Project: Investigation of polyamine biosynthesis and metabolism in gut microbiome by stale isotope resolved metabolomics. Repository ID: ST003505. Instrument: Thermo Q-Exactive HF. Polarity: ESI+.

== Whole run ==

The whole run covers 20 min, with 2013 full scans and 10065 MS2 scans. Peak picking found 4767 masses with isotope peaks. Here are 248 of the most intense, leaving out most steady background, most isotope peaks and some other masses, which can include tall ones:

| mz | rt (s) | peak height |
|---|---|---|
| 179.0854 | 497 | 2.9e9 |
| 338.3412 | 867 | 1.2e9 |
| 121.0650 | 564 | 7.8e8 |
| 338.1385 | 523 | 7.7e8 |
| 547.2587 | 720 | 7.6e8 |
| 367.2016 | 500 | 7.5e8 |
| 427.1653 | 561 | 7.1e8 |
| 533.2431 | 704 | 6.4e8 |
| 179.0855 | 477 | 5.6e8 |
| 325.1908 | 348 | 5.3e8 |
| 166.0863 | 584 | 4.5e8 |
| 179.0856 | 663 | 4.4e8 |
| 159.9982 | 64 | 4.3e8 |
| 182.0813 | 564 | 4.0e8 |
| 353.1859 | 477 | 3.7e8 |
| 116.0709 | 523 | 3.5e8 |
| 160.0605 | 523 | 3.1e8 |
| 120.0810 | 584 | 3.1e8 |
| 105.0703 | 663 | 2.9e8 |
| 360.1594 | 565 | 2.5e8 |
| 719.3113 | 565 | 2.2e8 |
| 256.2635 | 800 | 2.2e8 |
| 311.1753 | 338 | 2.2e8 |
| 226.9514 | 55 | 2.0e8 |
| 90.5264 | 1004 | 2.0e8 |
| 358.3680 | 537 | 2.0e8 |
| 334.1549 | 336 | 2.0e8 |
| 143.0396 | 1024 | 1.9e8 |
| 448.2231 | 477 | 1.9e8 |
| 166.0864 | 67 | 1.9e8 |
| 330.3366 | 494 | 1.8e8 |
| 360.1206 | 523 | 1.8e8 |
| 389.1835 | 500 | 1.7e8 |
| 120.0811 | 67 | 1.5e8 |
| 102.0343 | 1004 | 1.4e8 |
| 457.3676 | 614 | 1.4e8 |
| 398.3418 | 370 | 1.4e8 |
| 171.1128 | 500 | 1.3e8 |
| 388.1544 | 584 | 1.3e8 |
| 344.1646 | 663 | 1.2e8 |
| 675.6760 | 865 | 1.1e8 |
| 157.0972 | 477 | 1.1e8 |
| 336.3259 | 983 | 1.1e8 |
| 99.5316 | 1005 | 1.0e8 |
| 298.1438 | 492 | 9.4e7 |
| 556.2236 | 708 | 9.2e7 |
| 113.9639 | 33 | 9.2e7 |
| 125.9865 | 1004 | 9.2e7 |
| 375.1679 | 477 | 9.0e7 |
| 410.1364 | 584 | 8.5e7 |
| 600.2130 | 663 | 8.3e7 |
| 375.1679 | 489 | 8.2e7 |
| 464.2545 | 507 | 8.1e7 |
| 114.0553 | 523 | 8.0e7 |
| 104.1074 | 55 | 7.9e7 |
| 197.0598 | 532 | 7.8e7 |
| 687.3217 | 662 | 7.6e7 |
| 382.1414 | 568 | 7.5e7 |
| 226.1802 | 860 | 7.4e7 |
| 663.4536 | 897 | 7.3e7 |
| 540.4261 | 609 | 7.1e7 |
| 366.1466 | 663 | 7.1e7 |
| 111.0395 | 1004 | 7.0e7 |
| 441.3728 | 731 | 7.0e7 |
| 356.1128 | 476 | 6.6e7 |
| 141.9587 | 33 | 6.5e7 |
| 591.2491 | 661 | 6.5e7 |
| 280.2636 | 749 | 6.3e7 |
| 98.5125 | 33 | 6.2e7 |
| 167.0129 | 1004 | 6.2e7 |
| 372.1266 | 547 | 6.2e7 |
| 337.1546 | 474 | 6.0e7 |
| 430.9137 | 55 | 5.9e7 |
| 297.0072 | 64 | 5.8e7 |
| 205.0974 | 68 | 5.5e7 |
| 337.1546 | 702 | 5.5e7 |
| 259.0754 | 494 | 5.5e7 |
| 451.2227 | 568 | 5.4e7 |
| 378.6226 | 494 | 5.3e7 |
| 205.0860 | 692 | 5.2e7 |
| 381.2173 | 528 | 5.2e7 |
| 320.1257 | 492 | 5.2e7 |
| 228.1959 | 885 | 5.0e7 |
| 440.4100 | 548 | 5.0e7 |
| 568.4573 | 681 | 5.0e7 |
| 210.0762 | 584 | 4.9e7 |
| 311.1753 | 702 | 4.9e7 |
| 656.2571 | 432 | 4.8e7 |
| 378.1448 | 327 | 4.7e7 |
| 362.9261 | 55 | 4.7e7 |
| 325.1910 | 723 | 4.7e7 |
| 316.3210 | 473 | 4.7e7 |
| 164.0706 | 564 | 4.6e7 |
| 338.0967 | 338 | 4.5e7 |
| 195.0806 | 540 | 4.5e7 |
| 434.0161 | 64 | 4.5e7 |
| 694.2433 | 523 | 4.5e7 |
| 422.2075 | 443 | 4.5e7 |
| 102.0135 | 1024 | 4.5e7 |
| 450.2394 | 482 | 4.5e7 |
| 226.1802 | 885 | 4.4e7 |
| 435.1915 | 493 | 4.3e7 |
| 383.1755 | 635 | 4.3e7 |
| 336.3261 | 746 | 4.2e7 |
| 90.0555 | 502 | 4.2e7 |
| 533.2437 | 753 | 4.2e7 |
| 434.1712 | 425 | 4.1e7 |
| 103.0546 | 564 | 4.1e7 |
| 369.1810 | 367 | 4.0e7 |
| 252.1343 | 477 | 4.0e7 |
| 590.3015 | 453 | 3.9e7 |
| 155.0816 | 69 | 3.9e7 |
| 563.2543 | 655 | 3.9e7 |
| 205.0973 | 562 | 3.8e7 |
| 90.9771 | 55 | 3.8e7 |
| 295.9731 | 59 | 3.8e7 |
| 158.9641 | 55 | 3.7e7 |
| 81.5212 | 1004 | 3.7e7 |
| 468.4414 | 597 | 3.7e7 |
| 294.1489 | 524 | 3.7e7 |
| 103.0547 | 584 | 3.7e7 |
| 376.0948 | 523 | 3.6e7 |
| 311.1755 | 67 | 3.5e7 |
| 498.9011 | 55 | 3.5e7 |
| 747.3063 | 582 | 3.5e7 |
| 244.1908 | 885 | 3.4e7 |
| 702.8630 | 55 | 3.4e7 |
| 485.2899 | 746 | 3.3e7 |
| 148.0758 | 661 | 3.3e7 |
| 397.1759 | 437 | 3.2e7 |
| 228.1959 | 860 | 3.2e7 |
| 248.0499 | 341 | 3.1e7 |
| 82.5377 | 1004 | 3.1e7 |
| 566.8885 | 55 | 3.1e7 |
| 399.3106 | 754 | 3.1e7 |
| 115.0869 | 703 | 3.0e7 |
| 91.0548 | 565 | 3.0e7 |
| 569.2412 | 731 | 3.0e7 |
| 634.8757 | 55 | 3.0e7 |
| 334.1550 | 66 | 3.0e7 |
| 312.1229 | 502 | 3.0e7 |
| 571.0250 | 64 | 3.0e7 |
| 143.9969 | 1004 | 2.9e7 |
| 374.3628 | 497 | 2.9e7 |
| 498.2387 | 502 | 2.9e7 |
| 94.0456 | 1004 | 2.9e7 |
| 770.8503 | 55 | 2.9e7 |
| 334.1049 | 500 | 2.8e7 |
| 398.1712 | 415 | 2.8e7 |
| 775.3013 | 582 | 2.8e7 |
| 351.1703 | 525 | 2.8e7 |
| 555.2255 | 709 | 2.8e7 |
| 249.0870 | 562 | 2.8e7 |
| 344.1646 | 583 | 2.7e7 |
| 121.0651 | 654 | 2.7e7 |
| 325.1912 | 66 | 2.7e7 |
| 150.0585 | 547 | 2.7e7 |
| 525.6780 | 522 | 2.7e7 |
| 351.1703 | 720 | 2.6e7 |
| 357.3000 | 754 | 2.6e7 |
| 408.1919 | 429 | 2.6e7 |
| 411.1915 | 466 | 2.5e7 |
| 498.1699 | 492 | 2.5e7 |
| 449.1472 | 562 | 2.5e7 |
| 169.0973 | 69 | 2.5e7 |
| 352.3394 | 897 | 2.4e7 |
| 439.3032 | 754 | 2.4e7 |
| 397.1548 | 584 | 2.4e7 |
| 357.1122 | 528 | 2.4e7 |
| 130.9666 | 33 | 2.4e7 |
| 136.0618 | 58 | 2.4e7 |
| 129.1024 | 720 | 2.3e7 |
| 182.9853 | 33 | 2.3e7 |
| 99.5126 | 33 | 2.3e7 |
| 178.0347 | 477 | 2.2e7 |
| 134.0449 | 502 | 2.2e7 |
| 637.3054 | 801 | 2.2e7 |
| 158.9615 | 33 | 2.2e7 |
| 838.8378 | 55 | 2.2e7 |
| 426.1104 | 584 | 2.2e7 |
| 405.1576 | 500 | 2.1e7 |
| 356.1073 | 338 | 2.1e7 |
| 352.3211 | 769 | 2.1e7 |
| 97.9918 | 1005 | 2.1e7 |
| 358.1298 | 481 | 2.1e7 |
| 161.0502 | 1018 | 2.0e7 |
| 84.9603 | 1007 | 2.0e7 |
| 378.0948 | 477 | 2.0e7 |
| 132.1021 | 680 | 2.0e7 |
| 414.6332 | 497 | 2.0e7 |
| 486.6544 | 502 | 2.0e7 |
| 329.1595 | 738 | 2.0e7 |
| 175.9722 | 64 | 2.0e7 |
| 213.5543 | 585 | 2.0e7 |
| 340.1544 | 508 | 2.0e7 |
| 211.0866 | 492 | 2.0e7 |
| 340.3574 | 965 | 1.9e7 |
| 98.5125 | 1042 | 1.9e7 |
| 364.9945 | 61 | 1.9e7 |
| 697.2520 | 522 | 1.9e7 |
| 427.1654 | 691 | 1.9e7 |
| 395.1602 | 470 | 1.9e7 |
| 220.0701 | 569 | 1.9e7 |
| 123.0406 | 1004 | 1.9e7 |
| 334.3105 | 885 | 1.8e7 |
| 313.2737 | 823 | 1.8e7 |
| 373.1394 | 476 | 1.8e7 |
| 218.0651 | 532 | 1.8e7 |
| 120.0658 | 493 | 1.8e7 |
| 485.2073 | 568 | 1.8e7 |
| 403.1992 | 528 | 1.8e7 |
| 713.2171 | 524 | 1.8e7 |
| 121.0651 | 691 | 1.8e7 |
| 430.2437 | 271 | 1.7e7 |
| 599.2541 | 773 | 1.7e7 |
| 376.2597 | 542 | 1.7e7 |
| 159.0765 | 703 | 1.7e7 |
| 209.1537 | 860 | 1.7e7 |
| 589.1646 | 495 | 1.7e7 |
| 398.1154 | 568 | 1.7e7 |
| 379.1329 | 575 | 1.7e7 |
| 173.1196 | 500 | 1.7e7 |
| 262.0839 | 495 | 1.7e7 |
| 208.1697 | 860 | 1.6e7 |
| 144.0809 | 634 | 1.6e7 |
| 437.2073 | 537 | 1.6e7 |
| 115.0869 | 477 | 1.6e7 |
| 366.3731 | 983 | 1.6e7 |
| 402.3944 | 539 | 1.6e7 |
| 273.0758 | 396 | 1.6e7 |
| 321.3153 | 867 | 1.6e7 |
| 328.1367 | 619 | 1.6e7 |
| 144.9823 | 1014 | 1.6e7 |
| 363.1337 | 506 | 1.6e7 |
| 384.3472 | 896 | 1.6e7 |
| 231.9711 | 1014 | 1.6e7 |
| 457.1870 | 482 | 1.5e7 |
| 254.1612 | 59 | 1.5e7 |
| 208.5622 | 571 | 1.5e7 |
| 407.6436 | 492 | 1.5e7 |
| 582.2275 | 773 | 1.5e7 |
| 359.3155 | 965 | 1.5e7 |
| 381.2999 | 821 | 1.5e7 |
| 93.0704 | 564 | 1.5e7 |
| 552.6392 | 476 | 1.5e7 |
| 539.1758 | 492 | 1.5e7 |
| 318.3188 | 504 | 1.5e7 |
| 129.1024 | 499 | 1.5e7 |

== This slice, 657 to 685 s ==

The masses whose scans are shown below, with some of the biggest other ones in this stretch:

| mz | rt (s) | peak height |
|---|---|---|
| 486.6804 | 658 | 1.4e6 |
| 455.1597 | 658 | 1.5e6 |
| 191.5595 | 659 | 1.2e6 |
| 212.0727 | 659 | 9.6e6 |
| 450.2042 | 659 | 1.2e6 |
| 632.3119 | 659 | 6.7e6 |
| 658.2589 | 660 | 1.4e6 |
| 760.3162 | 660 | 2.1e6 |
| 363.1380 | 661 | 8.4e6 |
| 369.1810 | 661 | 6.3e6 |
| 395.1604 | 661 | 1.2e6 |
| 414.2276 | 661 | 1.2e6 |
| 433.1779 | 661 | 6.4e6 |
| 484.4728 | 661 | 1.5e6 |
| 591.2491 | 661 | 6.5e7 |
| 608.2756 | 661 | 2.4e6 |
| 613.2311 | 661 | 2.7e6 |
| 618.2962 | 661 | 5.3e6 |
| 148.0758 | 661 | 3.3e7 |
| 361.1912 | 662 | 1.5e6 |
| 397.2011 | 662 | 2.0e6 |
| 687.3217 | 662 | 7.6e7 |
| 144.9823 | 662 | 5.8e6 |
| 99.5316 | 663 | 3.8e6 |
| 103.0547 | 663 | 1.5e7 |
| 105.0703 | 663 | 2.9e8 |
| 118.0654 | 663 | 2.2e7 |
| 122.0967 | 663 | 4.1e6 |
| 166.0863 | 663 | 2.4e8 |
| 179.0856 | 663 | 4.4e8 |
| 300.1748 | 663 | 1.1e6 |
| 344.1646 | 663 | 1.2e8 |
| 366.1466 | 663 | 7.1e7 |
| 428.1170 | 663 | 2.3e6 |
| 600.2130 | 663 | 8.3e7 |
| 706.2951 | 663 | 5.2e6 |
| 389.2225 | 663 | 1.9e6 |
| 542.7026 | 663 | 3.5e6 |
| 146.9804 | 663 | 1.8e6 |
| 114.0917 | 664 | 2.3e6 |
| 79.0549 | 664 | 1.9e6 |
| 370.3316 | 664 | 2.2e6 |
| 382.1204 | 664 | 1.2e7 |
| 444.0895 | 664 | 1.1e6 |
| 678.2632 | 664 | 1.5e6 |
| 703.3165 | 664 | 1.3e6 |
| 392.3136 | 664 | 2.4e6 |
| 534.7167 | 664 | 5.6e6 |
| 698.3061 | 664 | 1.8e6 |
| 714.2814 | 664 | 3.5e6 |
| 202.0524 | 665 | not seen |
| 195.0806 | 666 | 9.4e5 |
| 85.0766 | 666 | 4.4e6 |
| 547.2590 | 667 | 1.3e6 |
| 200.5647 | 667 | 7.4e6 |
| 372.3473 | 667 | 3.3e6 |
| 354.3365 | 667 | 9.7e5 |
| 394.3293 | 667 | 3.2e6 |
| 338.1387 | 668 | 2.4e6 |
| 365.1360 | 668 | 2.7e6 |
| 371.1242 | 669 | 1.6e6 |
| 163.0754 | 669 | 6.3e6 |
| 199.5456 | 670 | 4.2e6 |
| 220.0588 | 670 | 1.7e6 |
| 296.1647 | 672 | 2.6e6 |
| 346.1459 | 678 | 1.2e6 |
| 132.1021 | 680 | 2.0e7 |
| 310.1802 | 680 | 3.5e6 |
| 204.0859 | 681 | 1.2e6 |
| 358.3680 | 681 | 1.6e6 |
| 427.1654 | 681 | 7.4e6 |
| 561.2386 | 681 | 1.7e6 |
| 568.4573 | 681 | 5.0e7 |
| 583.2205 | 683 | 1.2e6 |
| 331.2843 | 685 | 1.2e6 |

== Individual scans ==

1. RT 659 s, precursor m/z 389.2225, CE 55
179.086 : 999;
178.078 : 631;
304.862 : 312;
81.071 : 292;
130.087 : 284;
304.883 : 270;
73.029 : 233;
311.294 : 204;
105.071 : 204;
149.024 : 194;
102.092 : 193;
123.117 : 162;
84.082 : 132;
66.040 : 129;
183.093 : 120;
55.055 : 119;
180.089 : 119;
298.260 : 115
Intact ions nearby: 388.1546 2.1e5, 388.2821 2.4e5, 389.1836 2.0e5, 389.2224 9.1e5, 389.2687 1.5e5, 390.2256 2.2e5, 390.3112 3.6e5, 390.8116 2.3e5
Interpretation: Small ions: 149.024 C8H5O3+, 130.087 C6H12NO2+, 123.117 C9H15+, 105.071 C8H9+, 102.092 C5H12NO+, 84.082 C5H10N+, 81.071 C6H9+, 73.029 C3H5O2+, 55.055 C4H7+. Possible markers: 149.024 (phthalate).

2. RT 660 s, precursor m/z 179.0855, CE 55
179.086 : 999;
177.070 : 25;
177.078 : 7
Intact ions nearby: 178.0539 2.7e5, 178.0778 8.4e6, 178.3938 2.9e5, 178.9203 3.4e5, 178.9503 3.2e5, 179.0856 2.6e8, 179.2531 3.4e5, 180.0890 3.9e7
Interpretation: Composition C14H11+; not identified further. Possibly formed in the source.

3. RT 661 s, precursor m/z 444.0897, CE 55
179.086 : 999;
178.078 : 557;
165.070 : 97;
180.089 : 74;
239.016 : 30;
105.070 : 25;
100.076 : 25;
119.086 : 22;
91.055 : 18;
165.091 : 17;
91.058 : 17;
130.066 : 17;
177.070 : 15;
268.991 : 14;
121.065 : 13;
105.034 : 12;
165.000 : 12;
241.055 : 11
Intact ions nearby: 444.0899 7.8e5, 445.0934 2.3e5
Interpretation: No confident match or formula.

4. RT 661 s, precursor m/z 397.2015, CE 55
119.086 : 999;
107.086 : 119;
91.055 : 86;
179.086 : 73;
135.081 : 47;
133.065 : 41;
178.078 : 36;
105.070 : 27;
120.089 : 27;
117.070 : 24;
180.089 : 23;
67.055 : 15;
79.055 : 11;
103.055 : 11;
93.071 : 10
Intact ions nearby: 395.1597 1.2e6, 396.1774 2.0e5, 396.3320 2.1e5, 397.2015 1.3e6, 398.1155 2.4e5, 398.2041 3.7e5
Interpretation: Composition C24H29O5+; not identified further. Confidence 0.96.
Chance of each structure for C24H30O6 [M+H-H2O]+:
  Dimethyldibenzylidene sorbitol, Cc1ccc(C2OC3COC(c4ccc(C)c(C)c4)OC3C(C(O)CO)O2)cc1C 21%
  Cc1ccc(C)c(C2OC3COC(c4cc(C)ccc4C)OC3C(C(O)CO)O2)c1 7%
  other 72%
Assigned peaks:
  91.055 = C7H7+
  107.086 = C8H11+
  119.086 = C9H11+
  133.065 = C9H9O+
  135.081 = C9H11O+
  179.086 = C14H11+

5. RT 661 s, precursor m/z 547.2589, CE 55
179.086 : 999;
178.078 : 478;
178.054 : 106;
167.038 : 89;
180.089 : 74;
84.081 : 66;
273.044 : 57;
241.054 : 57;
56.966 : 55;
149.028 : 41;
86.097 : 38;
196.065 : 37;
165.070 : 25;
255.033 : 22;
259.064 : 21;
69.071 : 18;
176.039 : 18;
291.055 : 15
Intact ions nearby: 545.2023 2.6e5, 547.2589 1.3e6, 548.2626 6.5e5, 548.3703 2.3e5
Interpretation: Tentative composition C35H35N2O4+. Confidence 0.87.
Assigned peaks:
  84.081 = C5H10N+
  178.078 = C14H10+•
  179.086 = C14H11+

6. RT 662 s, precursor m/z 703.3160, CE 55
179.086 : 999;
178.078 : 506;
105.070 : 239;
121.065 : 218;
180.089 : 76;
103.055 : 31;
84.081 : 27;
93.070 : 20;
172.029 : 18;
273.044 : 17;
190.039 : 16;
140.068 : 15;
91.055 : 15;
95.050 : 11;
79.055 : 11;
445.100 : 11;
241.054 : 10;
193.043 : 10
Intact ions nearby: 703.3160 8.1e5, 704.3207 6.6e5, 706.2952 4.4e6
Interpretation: Small ions: 121.065 C8H9O+, 105.070 C8H9+.

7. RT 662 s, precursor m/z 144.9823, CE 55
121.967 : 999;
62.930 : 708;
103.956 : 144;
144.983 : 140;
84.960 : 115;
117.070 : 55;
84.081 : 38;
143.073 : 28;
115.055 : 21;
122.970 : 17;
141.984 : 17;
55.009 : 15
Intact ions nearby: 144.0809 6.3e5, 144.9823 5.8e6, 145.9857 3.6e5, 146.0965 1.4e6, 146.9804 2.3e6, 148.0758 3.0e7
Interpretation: Reads as inorganic or metal-containing ion. Confidence 0.80.

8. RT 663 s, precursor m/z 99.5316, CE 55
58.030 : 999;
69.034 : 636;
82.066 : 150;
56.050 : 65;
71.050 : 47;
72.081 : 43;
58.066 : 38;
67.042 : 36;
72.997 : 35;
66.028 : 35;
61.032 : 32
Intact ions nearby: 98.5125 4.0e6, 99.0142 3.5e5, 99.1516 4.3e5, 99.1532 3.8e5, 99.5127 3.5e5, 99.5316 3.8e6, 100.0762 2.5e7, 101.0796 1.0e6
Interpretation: No annotation. The spectrum may be mixed.

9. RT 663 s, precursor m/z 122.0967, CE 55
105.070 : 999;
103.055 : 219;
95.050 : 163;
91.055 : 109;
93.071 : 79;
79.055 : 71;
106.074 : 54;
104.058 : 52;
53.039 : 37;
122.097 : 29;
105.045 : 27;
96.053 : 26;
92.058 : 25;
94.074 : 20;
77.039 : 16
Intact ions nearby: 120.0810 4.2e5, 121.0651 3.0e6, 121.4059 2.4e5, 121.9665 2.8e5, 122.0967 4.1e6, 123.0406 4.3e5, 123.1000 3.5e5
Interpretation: Composition C8H12N+; not identified further. Confidence 1.00. Likely class: Organonitrogen compounds.
Assigned peaks:
  79.055 = C6H7+
  91.055 = C7H7+
  93.071 = C7H9+
  105.070 = C8H9+
  122.097 = precursor

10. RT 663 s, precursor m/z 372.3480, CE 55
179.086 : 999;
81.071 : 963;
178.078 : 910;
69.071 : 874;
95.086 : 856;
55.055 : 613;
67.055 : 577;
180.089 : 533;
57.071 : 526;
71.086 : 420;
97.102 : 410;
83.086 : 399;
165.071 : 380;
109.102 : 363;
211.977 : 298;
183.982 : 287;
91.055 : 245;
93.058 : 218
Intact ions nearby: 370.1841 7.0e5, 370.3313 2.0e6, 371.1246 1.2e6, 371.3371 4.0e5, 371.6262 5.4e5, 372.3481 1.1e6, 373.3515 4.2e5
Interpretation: Tentative composition C22H46NO3+. Confidence 0.78.
Assigned peaks:
  55.055 = C4H7+
  57.071 = C4H9+
  67.055 = C5H7+
  69.071 = C5H9+
  71.086 = C5H11+
  81.071 = C6H9+
  83.086 = C6H11+
  91.055 = C7H7+
  95.086 = C7H11+
  97.102 = C7H13+
  109.102 = C8H13+

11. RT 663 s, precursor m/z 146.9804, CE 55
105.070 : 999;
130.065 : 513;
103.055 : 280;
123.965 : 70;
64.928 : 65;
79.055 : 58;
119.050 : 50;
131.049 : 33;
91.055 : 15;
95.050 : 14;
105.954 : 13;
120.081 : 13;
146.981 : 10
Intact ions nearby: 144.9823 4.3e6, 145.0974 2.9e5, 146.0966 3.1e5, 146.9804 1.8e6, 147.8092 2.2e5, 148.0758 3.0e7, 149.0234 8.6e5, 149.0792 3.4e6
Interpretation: No annotation.

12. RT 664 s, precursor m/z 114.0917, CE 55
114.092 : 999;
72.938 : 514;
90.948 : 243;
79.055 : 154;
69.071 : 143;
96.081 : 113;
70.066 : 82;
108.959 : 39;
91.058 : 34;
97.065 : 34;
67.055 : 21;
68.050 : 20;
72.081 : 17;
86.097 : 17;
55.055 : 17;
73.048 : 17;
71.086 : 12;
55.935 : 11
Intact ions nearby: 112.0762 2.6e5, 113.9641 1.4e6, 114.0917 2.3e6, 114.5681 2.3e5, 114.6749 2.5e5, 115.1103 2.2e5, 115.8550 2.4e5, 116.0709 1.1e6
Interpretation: C6H12NO+; most likely C6H11NO as [M+H]+. No structure assigned.

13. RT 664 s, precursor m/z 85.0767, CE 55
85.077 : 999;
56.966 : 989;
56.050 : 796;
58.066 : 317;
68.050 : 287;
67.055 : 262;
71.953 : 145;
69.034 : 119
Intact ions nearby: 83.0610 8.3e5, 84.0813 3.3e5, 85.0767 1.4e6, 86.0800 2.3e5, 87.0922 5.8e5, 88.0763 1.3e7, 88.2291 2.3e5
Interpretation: Precursor loses NH3 to 68.050, HCN to 58.066.

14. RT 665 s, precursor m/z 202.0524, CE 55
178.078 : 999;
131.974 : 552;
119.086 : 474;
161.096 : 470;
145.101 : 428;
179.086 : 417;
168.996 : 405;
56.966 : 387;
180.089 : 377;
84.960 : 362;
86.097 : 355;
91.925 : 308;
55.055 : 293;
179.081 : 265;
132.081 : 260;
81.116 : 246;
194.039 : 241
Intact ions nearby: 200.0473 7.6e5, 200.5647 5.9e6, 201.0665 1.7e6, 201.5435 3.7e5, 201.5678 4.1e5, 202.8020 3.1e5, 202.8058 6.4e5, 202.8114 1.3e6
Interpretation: No annotation.

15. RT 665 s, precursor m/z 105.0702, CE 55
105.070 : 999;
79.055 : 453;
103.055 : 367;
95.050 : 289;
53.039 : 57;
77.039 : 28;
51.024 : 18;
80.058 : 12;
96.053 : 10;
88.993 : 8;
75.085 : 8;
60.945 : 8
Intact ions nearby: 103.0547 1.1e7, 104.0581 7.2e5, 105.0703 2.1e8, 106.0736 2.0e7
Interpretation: Composition C8H9+; not identified further. Possibly formed in the source.

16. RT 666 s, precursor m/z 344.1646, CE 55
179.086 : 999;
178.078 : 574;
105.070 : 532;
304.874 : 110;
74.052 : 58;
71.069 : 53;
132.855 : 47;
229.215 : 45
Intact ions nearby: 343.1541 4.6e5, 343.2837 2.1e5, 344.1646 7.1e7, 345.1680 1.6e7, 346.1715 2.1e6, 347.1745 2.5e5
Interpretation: Composition C23H22NO2+; not identified further. Confidence 0.99.
Assigned peaks:
  105.070 = C8H9+
  178.078 = C14H10+•
  179.086 = C14H11+

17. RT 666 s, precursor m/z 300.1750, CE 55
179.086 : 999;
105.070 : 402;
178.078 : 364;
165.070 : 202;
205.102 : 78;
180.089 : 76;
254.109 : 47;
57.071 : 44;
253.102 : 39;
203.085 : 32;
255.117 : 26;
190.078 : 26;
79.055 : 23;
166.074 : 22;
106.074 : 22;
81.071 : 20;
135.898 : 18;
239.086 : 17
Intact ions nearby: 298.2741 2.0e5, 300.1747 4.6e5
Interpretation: Composition C22H22N+; not identified further. Confidence 0.93.
Assigned peaks:
  57.071 = C4H9+
  105.070 = C8H9+
  165.070 = C13H9+
  178.078 = C14H10+•
  179.086 = C14H11+
  205.102 = C16H13+

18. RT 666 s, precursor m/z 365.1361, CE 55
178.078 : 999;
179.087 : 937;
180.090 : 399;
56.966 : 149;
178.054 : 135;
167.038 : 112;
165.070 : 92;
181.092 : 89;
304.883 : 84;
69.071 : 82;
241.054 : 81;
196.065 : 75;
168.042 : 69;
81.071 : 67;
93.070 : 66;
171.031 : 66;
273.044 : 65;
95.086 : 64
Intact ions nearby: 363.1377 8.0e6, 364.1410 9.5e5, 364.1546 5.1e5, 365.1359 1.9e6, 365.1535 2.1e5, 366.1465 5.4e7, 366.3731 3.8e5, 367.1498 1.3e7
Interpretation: Small ions: 95.086 C7H11+, 93.070 C7H9+, 81.071 C6H9+, 69.071 C5H9+.

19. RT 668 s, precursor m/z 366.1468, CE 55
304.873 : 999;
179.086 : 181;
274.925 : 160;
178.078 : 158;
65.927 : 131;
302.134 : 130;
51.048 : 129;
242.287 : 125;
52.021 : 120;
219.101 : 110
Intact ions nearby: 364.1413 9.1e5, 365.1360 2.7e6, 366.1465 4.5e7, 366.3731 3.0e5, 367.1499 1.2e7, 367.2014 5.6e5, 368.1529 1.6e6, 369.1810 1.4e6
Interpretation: Elutes with scan 16, and the two masses fit one molecule, C23H21NO2, as [M+H]+ there and [M+Na]+ here. So this ion is probably C23H21NNaO2+.

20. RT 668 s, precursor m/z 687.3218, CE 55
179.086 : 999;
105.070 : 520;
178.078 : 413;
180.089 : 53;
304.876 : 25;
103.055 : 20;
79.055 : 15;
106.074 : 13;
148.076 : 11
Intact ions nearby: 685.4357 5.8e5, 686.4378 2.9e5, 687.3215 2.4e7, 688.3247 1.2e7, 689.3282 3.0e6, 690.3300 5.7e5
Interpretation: Elutes with scan 16, and together they fit one molecule, C23H21NO2, as [M+H]+ there and [2M+H]+ here. The ion is then C46H43N2O4+.
Assigned peaks:
  105.070 = C8H9+
  178.078 = C14H10+•
  179.086 = C14H11+

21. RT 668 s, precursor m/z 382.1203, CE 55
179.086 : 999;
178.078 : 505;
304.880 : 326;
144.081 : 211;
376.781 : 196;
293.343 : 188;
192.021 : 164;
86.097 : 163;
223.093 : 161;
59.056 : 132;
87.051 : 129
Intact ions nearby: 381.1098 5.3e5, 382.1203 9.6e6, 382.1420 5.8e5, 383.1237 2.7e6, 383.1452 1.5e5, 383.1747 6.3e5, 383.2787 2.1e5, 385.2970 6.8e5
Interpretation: Comes out with scan 20, and the two masses fit one molecule, C23H21NO2, as [2M+H]+ there and [M+K]+ here. So this ion is probably C23H21KNO2+.
Assigned peaks:
  86.097 = C5H12N+
  144.081 = C10H10N+
  178.078 = C14H10+•
  179.086 = C14H11+

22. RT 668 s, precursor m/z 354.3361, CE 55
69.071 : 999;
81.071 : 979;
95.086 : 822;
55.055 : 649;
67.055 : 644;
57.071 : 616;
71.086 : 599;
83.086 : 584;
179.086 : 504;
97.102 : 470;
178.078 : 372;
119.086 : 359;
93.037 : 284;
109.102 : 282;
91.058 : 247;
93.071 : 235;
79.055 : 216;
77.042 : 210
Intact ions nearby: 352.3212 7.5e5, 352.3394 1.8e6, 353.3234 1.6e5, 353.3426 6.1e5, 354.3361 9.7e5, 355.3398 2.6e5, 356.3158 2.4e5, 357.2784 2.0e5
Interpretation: C22H44NO2+; most likely C22H40O2 as [M+NH4]+. No structure assigned. Confidence 0.84.
Assigned peaks:
  55.055 = C4H7+
  57.071 = C4H9+
  67.055 = C5H7+
  69.071 = C5H9+
  71.086 = C5H11+
  79.055 = C6H7+
  81.071 = C6H9+
  83.086 = C6H11+
  93.071 = C7H9+
  95.086 = C7H11+
  97.102 = C7H13+
  109.102 = C8H13+
  119.086 = C9H11+

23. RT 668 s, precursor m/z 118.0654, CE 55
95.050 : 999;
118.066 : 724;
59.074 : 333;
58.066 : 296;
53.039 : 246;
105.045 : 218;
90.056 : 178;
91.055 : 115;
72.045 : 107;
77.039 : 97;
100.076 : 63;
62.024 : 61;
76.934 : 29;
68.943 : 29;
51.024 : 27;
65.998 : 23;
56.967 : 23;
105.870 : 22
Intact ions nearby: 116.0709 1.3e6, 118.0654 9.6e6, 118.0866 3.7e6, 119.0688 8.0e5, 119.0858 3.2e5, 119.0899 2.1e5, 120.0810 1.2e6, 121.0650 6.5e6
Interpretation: Tentative composition C8H8N+.

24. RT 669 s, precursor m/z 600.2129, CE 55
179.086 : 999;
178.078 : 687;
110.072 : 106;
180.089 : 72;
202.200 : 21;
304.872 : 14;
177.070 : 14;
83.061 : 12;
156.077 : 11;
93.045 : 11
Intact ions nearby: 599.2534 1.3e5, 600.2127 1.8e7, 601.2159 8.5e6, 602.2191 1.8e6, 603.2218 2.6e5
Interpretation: Tentative composition C36H30N3O6+. Confidence 0.79. Likely class: Fluorenes.
Assigned peaks:
  110.072 = C5H8N3+
  178.078 = C14H10+•
  179.086 = C14H11+

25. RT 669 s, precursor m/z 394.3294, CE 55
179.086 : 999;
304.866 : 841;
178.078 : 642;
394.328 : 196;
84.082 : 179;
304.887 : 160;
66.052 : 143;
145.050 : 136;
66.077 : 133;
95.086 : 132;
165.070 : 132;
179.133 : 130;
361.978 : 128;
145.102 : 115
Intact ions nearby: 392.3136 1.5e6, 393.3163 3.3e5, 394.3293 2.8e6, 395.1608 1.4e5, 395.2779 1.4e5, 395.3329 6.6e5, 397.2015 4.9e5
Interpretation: Tentative composition C22H45NNaO3+. This ion alone may not settle the call.

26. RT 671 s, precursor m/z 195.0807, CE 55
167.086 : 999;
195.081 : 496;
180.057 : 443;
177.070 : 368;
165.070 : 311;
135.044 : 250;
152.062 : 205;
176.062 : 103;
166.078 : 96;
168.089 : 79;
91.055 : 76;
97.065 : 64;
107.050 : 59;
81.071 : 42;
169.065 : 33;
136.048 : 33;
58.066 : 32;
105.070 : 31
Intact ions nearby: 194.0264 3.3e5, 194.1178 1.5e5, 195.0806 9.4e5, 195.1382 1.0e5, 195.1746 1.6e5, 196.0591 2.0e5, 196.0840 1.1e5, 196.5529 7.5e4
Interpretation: C14H11O+; most likely C14H10O as [M+H]+. No structure assigned. Confidence 0.74.
Chance of each structure for C14H10O [M+H]+:
  9-phenanthrol, Oc1cc2ccccc2c2ccccc12 6%
  9,10-epoxy-9,10-dihydrophenanthrene, c1ccc2c(c1)-c1ccccc1C1OC21 4%
  1-Hydroxyphenanthrene, Oc1cccc2c1ccc1ccccc12 3%
  other 87%
Assigned peaks:
  91.055 = C7H7+
  107.050 = C7H7O+
  152.062 = C12H8+•
  165.070 = C13H9+
  167.086 = C13H11+
  176.062 = C14H8+•
  177.070 = C14H9+
  180.057 = C13H8O+•
  195.081 = precursor

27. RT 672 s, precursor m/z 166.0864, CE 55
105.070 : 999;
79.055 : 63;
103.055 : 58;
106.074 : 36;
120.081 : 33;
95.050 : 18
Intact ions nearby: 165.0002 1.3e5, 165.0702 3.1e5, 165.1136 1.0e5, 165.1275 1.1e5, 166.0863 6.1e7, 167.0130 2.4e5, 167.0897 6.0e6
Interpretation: Composition C9H12NO2+; not identified further. Confidence 1.00.
Assigned peaks:
  79.055 = C6H7+
  103.055 = C8H7+
  105.070 = C8H9+

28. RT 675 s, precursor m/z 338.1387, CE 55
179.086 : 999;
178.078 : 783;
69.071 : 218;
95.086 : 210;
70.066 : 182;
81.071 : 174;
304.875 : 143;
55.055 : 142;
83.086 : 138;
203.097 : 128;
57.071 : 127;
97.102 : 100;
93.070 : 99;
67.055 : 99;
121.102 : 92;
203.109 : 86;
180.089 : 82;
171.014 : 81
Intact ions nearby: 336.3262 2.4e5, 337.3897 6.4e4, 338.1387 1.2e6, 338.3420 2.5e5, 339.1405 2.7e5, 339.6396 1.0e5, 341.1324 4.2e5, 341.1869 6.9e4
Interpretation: Composition C20H20NO4+; not identified further. Confidence 1.00. Likely class: Fluorenes.
Assigned peaks:
  55.055 = C4H7+
  57.071 = C4H9+
  67.055 = C5H7+
  69.071 = C5H9+
  70.066 = C4H8N+
  81.071 = C6H9+
  83.086 = C6H11+
  93.070 = C7H9+
  95.086 = C7H11+
  97.102 = C7H13+
  121.102 = C9H13+
  178.078 = C14H10+•
  179.086 = C14H11+

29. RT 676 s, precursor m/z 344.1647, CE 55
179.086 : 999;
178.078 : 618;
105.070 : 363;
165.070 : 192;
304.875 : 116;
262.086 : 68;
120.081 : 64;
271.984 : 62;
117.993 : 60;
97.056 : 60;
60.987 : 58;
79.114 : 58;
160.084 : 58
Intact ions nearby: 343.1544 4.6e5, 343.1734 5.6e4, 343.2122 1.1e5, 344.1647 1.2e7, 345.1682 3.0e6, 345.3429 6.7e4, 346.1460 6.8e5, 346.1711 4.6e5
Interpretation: Appears at about the same time as scan 20, and the two masses fit one molecule, C23H21NO2, as [2M+H]+ there and [M+H]+ here. The ion is then C23H22NO2+.
Assigned peaks:
  105.070 = C8H9+
  120.081 = C8H10N+
  165.070 = C13H9+
  178.078 = C14H10+•
  179.086 = C14H11+

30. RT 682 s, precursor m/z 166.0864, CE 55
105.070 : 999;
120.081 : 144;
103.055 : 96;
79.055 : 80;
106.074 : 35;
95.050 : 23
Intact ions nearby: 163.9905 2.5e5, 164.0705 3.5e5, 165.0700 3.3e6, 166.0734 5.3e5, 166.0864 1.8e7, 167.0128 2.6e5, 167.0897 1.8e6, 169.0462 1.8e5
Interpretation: C9H12NO2+; most likely C9H11NO2 as [M+H]+. No structure assigned. Confidence 0.98.
Chance of each structure for C9H11NO2 [M+H]+:
  N-hydroxy-N-(2-phenylethyl)formamide, O=CN(O)CCc1ccccc1 19%
  other 81%
Assigned peaks:
  79.055 = C6H7+
  103.055 = C8H7+
  105.070 = C8H9+
  120.081 = C8H10N+

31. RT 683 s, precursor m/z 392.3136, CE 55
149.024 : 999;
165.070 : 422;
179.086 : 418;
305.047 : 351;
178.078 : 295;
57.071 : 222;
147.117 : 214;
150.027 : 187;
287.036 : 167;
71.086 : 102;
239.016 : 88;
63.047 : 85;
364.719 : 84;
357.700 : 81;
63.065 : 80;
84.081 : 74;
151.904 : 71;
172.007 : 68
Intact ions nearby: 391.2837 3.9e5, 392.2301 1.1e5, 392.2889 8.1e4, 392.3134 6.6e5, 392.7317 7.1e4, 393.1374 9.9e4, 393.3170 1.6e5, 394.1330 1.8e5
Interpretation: Tentative composition C22H43NNaO3+. This ion alone may not settle the call.

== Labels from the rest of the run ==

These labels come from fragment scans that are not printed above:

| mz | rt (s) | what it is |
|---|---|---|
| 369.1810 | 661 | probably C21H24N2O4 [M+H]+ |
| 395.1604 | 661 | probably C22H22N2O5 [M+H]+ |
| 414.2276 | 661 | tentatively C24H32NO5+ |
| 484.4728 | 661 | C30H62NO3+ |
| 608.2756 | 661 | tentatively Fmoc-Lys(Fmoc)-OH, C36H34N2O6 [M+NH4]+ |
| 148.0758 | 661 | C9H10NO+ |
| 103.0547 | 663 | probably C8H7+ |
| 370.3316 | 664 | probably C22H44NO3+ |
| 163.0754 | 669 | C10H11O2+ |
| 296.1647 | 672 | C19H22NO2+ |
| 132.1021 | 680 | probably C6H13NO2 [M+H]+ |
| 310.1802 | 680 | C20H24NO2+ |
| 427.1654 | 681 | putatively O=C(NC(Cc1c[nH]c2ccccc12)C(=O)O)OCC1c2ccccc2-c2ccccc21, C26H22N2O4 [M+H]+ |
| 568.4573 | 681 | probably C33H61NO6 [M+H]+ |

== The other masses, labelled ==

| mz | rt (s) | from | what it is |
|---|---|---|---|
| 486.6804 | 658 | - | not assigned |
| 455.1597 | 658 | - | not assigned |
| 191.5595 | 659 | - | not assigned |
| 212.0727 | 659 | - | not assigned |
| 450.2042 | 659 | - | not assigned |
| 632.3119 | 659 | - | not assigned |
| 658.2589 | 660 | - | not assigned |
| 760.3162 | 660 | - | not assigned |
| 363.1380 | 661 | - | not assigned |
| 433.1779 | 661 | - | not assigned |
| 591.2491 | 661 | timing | probably [M+H]+ of the molecule that gives 608.2756 (tentatively Fmoc-Lys(Fmoc)-OH) |
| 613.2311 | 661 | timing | probably [M+Na]+ of the molecule that gives 608.2756 (tentatively Fmoc-Lys(Fmoc)-OH) |
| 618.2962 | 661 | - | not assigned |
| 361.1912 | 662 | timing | probably [M+NH4]+ of the molecule that gives 382.1204 (C23H21NO2) |
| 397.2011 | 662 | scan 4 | C24H29O5+ |
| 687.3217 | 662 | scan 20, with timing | probably [2M+H]+ of the molecule that gives 382.1204 (C23H21NO2) |
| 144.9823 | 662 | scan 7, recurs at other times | probably an inorganic or metal-containing ion (perhaps background, or a peak's tail) |
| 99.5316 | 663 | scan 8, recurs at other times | not assigned (perhaps background, or a peak's tail) |
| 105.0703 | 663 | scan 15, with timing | C8H9+, probably an in-source fragment of the molecule that gives 166.0863 (C9H11NO2) |
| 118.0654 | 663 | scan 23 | tentatively C8H8N+ |
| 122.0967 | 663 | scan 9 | C8H12N+ |
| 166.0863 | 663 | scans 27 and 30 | probably C9H11NO2 [M+H]+ |
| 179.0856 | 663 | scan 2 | probably C14H11+ |
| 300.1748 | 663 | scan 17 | C22H22N+ |
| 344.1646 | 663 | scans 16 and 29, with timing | probably [M+H]+ of the molecule that gives 382.1204 (C23H21NO2) |
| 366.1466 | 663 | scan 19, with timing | probably [M+Na]+ of the molecule that gives 382.1204 (C23H21NO2) |
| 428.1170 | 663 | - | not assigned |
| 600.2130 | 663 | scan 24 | tentatively C36H30N3O6+ |
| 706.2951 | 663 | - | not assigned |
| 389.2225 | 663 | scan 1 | not assigned |
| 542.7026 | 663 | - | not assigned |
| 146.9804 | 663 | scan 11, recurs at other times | not assigned (perhaps background, or a peak's tail) |
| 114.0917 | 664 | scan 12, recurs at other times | probably C6H11NO [M+H]+ (perhaps background, or a peak's tail) |
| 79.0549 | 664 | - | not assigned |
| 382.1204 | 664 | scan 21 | probably C23H21NO2 [M+K]+ |
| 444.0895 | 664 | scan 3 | not assigned |
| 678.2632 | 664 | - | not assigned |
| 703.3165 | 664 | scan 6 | not assigned |
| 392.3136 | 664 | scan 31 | tentatively C22H43NNaO3+ |
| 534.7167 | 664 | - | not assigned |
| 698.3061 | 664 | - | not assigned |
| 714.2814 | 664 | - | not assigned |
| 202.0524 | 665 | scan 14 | not assigned |
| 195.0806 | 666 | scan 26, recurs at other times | probably C14H10O [M+H]+ (perhaps background, or a peak's tail) |
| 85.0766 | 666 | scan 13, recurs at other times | not assigned (perhaps background, or a peak's tail) |
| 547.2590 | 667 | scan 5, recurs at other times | tentatively C35H35N2O4+ (perhaps background, or a peak's tail) |
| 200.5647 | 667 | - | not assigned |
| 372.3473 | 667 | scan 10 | tentatively C22H46NO3+ |
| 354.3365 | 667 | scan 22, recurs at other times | probably C22H40O2 [M+NH4]+ (perhaps background, or a peak's tail) |
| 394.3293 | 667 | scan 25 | tentatively C22H45NNaO3+ |
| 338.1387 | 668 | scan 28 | C20H20NO4+ |
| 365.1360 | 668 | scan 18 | not assigned |
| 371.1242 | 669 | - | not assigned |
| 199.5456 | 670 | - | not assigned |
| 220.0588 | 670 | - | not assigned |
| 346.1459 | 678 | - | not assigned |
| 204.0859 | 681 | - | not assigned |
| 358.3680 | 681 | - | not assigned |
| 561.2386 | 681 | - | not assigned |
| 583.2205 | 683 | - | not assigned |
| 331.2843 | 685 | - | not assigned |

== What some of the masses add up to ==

- At 661 s, 3 masses probably come from one molecule, tentatively Fmoc-Lys(Fmoc)-OH (C36H34N2O6): 608.2756 [M+NH4]+, 591.2491 [M+H]+ and 613.2311 [M+Na]+.
- At 663 s, 2 masses probably come from one molecule, C9H11NO2: 166.0863 [M+H]+ and 105.0703 fragment.
- At 664 s, 5 masses probably come from one molecule, C23H21NO2: 382.1204 [M+K]+, 344.1646 [M+H]+, 366.1466 [M+Na]+, 361.1912 [M+NH4]+ and 687.3217 [2M+H]+.